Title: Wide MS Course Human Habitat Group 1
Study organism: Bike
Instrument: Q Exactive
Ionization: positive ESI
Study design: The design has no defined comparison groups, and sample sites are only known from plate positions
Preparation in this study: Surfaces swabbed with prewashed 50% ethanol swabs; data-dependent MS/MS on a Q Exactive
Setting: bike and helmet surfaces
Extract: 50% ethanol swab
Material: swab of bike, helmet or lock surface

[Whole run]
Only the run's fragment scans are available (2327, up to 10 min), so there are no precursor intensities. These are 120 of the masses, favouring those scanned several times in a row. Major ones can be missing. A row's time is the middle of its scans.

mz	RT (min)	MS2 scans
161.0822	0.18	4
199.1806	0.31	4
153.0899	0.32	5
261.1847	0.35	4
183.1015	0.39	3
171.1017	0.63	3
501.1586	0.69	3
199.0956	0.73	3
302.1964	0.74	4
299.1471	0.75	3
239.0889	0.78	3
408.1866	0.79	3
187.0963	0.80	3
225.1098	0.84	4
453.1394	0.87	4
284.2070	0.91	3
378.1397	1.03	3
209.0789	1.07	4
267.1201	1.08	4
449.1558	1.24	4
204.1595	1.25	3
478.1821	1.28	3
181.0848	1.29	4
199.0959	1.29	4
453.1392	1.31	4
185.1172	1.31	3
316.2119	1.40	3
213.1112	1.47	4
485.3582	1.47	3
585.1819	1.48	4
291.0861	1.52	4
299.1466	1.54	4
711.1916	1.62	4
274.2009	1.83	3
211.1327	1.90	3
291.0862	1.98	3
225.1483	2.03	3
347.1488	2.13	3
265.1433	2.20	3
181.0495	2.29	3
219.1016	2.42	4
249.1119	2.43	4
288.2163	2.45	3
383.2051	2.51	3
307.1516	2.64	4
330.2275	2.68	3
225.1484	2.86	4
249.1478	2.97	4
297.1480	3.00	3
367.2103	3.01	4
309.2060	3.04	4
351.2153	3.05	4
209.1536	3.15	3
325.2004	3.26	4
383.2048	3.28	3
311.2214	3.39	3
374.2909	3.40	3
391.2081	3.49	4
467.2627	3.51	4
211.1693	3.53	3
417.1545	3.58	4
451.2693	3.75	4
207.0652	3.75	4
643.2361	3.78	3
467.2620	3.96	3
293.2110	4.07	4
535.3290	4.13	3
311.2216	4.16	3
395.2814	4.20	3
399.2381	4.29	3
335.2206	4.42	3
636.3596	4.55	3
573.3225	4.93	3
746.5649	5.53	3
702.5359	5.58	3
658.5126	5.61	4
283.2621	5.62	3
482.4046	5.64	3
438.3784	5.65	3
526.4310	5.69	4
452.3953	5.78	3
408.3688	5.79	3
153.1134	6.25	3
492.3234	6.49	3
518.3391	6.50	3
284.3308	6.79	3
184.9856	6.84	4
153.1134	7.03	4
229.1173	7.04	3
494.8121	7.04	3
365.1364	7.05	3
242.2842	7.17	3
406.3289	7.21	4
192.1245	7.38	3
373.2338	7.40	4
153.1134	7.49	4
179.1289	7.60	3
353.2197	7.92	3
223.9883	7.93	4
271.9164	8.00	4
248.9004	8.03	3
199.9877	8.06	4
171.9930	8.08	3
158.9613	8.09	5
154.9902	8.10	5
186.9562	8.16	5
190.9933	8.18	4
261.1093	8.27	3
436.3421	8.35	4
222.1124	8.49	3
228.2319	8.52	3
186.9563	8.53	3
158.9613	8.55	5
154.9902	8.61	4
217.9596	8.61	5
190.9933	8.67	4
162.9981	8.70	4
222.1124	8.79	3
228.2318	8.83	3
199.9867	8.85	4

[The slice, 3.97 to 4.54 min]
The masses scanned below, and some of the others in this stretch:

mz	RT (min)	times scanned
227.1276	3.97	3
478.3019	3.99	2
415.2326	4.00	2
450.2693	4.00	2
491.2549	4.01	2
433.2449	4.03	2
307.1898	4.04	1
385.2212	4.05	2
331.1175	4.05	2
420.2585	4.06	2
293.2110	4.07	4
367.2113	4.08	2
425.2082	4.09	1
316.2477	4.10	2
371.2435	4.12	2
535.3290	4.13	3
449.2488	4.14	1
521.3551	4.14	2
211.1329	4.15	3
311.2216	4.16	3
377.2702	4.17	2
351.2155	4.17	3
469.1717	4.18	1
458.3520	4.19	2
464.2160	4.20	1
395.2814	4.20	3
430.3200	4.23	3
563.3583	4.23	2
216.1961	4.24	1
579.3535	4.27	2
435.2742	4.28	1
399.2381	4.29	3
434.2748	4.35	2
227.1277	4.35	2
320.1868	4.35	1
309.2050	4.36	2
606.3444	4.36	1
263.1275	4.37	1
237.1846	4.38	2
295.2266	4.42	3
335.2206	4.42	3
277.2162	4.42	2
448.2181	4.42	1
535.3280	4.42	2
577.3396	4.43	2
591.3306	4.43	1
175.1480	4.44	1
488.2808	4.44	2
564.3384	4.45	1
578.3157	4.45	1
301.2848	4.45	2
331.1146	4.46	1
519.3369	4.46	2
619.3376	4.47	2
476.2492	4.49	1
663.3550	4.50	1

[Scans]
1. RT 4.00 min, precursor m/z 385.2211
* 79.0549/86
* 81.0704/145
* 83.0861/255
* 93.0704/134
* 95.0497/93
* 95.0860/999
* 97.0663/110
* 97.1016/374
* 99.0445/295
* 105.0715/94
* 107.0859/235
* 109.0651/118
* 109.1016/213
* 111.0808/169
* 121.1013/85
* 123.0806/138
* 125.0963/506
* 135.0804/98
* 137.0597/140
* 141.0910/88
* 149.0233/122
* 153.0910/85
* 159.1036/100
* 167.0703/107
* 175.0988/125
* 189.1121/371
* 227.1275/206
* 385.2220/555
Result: Tentative composition C20H33O7+. Another ion of the same compound would help confirm this. (p = 0.85)

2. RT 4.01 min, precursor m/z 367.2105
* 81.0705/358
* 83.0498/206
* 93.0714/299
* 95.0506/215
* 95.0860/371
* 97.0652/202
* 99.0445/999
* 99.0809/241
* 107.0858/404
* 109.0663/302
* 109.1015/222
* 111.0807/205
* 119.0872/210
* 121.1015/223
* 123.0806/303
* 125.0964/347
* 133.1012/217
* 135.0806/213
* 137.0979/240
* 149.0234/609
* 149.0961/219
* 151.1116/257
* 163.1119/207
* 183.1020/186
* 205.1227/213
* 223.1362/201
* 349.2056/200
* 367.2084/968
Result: Tentative formulas, best first: C20H31O6+ 0.29. Low-mass fragments fit 151.1116 C10H15O+, 107.0858 C8H11+, 99.0445 C5H7O2+, 95.0860 C7H11+, 81.0705 C6H9+.

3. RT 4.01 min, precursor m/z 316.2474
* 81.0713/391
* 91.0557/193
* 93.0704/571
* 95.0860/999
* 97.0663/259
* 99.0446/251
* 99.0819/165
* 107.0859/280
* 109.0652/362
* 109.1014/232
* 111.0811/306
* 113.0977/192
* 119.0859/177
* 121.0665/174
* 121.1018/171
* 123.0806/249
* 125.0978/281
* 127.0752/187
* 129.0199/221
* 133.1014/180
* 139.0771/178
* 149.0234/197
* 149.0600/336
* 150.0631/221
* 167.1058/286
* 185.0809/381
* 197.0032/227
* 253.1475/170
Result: Peaks explained: 167.1058 C10H15O2+, 149.0600 C9H9O2+, 111.0811 C7H11O+, 109.0652 C7H9O+, 95.0860 C7H11+, 93.0704 C7H9+. Ion C17H34NO4+, likely [M+NH4]+ of C17H30O4; structure open.

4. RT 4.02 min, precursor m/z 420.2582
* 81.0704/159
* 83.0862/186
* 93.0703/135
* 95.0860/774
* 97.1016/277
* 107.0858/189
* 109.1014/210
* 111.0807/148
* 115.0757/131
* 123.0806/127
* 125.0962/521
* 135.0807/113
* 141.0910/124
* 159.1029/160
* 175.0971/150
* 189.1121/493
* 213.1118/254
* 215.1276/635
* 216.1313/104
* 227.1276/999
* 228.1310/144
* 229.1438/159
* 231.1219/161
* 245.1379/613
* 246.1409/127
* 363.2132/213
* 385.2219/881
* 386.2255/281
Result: Assigned product ions: 385.2219 C20H33O7+, 227.1276 C12H19O4+. Tentative composition C20H38NO8+.

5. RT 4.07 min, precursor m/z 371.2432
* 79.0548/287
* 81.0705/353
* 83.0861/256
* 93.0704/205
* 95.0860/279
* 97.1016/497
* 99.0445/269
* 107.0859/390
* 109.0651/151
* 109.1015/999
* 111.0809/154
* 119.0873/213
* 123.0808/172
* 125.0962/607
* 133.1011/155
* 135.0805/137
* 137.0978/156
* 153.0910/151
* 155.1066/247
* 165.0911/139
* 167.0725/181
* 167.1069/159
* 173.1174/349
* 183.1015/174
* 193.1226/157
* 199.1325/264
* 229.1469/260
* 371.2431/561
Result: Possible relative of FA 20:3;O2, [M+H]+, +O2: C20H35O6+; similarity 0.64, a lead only. Tentative formulas, best first: C20H35O6+ 0.64. Top candidate: [M+H]+ of C20H34O6. Under C20H35O6+: peaks explained: 173.1174 C9H17O3+, 109.1015 C8H13+, 107.0859 C8H11+, 97.1016 C7H13+, 81.0705 C6H9+, 79.0548 C6H7+.

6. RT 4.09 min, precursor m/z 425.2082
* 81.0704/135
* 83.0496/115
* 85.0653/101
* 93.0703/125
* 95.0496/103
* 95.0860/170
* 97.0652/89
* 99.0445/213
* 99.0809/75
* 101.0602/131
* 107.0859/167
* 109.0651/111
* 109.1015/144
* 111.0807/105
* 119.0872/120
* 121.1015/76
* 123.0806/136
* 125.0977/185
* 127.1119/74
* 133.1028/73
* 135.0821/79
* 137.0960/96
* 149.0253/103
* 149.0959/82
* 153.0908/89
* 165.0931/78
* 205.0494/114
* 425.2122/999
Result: Low-mass fragments fit 109.1015 C8H13+, 107.0859 C8H11+, 99.0445 C5H7O2+, 95.0860 C7H11+, 81.0704 C6H9+.

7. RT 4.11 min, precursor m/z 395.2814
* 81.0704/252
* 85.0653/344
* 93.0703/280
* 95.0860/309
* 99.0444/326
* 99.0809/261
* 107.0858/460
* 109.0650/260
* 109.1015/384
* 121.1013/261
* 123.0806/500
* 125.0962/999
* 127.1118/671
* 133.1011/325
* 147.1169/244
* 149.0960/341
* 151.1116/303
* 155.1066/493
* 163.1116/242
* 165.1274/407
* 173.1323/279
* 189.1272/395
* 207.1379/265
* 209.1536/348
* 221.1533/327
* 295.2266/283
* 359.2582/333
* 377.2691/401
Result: Assigned product ions: 377.2691 C23H37O4+, 189.1272 C13H17O+, 165.1274 C11H17O+, 155.1066 C9H15O2+, 127.1118 C8H15O+, 107.0858 C8H11+. Ion formula C23H39O5+; adduct and structure open. (p = 0.98)

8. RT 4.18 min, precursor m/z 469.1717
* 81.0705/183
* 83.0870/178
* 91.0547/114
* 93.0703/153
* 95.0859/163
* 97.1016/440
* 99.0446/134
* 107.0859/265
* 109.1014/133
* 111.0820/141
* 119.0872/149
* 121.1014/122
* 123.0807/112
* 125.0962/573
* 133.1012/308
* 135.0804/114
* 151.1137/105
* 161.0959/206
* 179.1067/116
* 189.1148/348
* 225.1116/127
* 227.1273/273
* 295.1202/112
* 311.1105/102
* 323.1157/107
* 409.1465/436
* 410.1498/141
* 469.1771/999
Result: Mass differences fit C6H10O4 to 323.1157. Low-mass fragments fit 133.1012 C10H13+, 107.0859 C8H11+, 97.1016 C7H13+, 95.0859 C7H11+, 81.0705 C6H9+.

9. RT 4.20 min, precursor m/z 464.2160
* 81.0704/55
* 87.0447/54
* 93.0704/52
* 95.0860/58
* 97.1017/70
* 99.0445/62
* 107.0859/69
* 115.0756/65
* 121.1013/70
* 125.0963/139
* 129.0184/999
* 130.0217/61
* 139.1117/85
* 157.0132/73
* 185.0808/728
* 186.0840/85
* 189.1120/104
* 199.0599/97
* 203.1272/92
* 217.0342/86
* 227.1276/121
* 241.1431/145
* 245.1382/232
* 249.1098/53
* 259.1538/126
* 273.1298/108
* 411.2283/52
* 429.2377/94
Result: Low-mass fragments fit 139.1117 C9H15O+, 129.0184 C5H5O4+, 115.0756 C6H11O2+, 107.0859 C8H11+, 97.1017 C7H13+.

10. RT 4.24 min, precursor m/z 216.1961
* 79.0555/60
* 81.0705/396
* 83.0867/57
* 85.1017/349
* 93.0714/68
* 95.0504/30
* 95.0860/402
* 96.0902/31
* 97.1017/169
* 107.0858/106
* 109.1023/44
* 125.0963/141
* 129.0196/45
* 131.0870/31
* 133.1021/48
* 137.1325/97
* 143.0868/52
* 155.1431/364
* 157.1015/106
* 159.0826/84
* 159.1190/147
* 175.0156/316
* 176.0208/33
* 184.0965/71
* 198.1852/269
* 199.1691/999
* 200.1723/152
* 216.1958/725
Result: Assigned product ions: 199.1691 C12H23O2+, 95.0860 C7H11+, 81.0705 C6H9+. Ion C12H26NO2+, likely [M+H]+ of C12H25NO2; structure open. (p = 0.97). Likely class: Organonitrogen compounds.
Possible structures for C12H25NO2 [M+H]+ (probability): NAE 10:0, CCCCCCCCCC(=O)NCCO 0.46; 2-aminoethyl decanoate, CCCCCCCCCC(=O)OCCN 0.06; something else 0.48

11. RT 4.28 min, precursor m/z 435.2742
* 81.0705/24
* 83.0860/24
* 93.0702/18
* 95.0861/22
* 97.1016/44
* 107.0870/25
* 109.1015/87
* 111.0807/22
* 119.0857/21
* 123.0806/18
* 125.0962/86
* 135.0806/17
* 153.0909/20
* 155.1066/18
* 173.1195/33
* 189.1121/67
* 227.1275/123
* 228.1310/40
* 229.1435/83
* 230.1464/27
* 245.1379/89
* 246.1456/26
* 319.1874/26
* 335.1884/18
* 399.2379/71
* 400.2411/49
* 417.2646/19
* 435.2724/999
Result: Assigned ions: 245.1379 C12H21O5+, 227.1275 C12H19O4+, 109.1015 C8H13+. The ion is best explained as C25H39O6+.

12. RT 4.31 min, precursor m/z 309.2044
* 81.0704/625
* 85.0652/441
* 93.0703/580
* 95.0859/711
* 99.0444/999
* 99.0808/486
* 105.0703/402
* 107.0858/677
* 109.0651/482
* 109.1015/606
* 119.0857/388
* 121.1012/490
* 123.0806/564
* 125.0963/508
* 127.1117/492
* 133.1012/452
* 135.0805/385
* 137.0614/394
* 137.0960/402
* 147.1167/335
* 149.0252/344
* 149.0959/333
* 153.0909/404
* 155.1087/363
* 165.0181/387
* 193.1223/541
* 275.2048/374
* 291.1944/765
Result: Peaks explained: 291.1944 C18H27O3+, 99.0444 C5H7O2+, 95.0859 C7H11+. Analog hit: FA 18:3;O2 | [M+H-H2O]+ | delta +15.9949 | +O. Ion formula C18H29O4+. The link is tentative.

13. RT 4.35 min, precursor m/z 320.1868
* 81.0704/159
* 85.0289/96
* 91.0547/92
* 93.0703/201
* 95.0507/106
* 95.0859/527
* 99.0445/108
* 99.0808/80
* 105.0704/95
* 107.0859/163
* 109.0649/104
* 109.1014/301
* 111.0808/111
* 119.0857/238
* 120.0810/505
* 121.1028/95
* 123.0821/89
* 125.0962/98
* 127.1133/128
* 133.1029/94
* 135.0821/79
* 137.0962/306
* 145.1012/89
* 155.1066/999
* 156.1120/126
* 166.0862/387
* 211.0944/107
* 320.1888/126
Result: Assigned ions: 166.0862 C9H12NO2+, 155.1066 C9H15O2+, 120.0810 C8H10N+, 95.0859 C7H11+. Ion C18H26NO4+, likely [M+H]+ of C18H25NO4; structure open. (p = 0.96)

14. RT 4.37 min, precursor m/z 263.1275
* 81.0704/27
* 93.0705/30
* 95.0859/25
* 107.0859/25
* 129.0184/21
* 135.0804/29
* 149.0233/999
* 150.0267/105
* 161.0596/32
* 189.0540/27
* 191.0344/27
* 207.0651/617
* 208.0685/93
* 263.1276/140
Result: Assigned ions: 207.0651 C11H11O4+, 149.0233 C8H5O3+. Ion formula C15H19O4+; adduct and structure open. (p = 1.00)

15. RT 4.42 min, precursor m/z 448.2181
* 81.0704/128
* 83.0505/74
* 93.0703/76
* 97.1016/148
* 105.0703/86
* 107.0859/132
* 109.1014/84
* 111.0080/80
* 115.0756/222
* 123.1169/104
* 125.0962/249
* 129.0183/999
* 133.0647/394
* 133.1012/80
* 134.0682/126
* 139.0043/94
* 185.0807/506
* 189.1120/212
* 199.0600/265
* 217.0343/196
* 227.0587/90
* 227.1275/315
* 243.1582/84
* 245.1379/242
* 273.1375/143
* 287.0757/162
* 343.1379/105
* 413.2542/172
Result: Fragments: 245.1379 C12H21O5+, 227.1275 C12H19O4+, 199.0600 C9H11O5+, 185.0807 C9H13O4+, 133.0647 C9H9O+, 129.0183 C5H5O4+. Ion C20H34NO10+, likely [M+NH4]+ of C20H30O10; structure open. (p = 0.95)

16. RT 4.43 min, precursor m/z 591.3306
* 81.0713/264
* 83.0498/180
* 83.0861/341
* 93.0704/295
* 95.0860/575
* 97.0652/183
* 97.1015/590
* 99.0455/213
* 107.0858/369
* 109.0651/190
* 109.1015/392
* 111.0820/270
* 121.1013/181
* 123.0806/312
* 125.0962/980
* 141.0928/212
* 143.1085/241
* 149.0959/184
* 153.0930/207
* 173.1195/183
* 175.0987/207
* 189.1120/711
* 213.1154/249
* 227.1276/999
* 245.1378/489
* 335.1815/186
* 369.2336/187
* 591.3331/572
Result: Low-mass fragments fit 109.1015 C8H13+, 107.0858 C8H11+, 97.1015 C7H13+, 95.0860 C7H11+, 83.0861 C6H11+.

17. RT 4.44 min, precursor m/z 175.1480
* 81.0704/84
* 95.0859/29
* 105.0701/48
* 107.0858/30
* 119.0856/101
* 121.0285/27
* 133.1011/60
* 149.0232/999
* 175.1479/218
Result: Ion formula C13H19+; adduct and structure open. Another ion of the same compound would help confirm this. Much of the strong signal is not assigned to this ion.

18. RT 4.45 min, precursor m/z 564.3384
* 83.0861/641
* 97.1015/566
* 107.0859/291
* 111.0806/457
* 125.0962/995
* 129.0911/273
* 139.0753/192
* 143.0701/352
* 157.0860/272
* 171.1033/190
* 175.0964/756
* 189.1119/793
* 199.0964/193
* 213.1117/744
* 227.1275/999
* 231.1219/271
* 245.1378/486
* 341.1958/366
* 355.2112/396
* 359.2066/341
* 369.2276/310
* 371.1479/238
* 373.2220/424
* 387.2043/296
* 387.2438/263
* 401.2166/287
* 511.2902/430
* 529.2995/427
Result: Assigned ions: 227.1275 C12H19O4+, 213.1117 C11H17O4+, 189.1119 C9H17O4+, 175.0964 C8H15O4+, 97.1015 C7H13+, 83.0861 C6H11+. Tentative composition C27H50NO11+.

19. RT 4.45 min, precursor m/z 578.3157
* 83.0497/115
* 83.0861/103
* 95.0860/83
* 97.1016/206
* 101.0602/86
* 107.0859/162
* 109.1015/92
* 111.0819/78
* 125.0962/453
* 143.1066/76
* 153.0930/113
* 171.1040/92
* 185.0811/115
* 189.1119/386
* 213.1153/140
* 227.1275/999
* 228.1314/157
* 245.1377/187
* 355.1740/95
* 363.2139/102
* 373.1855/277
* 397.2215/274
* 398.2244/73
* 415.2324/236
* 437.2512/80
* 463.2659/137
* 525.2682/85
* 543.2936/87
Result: Peaks explained: 373.1855 C18H29O8+, 227.1275 C12H19O4+, 189.1119 C9H17O4+. Tentative composition C27H48NO12+.

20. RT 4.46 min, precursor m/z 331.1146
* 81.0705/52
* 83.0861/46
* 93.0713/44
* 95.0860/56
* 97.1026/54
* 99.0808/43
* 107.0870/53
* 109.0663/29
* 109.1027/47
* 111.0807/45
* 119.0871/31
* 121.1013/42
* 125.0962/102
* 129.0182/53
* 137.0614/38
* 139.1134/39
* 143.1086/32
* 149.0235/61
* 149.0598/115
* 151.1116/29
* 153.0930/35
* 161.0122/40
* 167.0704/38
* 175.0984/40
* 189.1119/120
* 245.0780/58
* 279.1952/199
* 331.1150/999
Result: Ion C16H20NaO6+, likely [M+Na]+ of C16H20O6; structure open. (p = 0.92) Likely class: Benzene and substituted derivatives. Another ion of the same compound would help confirm this.

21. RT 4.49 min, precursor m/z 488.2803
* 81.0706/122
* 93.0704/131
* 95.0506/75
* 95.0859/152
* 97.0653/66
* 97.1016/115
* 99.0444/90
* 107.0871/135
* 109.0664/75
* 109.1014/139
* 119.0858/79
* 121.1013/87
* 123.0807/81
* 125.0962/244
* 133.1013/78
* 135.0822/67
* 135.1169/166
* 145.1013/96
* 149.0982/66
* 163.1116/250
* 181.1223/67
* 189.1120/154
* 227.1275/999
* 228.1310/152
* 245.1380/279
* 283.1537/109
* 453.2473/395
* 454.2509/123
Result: Low-mass fragments fit 163.1116 C11H15O+, 135.1169 C10H15+, 109.1014 C8H13+, 95.0859 C7H11+, 93.0704 C7H9+.

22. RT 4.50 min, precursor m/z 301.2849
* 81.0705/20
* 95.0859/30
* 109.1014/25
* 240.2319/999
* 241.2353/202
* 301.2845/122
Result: [M+H]+ of C17H36N2O2; probably lauramidopropyl dimethylamine oxide, CCCCCCCCCCCC(=O)NCCC[N+](C)(C)[O-] or a near isomer. (p = 0.76) Likely class: Fatty Acyls.

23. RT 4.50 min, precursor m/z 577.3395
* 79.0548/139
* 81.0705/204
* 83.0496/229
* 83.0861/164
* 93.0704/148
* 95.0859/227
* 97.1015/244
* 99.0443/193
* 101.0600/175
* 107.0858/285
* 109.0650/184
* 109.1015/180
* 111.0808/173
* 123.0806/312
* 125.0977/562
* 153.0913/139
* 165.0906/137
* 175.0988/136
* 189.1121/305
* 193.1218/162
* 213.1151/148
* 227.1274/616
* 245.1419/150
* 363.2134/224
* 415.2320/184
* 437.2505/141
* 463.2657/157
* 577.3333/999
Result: Low-mass fragments fit 107.0858 C8H11+, 97.1015 C7H13+, 95.0859 C7H11+, 83.0496 C5H7O+, 81.0705 C6H9+.

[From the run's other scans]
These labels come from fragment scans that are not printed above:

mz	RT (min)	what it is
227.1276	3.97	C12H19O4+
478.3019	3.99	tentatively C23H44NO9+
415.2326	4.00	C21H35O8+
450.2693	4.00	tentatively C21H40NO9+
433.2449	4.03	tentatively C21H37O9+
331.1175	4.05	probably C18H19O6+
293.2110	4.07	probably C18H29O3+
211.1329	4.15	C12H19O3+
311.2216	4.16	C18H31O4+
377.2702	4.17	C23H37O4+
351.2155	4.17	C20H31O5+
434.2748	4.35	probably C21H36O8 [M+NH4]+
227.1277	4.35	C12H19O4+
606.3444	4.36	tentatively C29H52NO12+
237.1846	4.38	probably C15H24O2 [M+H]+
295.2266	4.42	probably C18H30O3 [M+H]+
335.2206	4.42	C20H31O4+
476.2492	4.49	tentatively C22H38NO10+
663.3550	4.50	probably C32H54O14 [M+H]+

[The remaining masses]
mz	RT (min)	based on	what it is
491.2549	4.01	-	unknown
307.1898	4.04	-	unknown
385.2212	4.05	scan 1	tentatively C20H33O7+
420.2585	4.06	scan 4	tentatively C20H38NO8+
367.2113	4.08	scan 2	unknown
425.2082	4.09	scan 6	unknown
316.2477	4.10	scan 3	probably C17H30O4 [M+NH4]+
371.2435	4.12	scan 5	unknown
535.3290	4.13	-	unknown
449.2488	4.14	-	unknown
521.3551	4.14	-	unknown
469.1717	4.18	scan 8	unknown
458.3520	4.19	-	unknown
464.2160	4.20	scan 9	unknown
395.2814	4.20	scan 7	C23H39O5+
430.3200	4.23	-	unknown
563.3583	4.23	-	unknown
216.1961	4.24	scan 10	probably C12H25NO2 [M+H]+
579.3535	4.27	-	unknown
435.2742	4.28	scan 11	C25H39O6+
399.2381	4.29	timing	probably [M+H-H2O]+ of the molecule that gives 434.2748 (C21H36O8)
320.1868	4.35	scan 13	probably C18H25NO4 [M+H]+
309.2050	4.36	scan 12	C18H29O4+
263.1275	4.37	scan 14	C15H19O4+
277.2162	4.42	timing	probably [M+H-H2O]+ of the molecule that gives 295.2266 (C18H30O3)
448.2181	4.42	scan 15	probably C20H30O10 [M+NH4]+
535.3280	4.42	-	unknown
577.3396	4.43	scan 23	unknown
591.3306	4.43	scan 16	unknown
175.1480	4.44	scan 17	probably C13H19+ (the spectrum may be mixed)
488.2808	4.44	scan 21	unknown
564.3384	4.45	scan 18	tentatively C27H50NO11+
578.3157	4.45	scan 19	tentatively C27H48NO12+
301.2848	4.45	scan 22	likely lauramidopropyl dimethylamine oxide or an isomer, C17H36N2O2 [M+H]+, usually a lab contaminant
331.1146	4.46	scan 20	probably C16H20O6 [M+Na]+
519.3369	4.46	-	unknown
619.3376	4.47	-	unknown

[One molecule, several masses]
- At 4.35 min, 2 masses probably come from one molecule, C21H36O8: 434.2748 [M+NH4]+ and 399.2381 [M+H-H2O]+.
- At 4.42 min, 2 masses probably come from one molecule, C18H30O3: 295.2266 [M+H]+ and 277.2162 [M+H-H2O]+.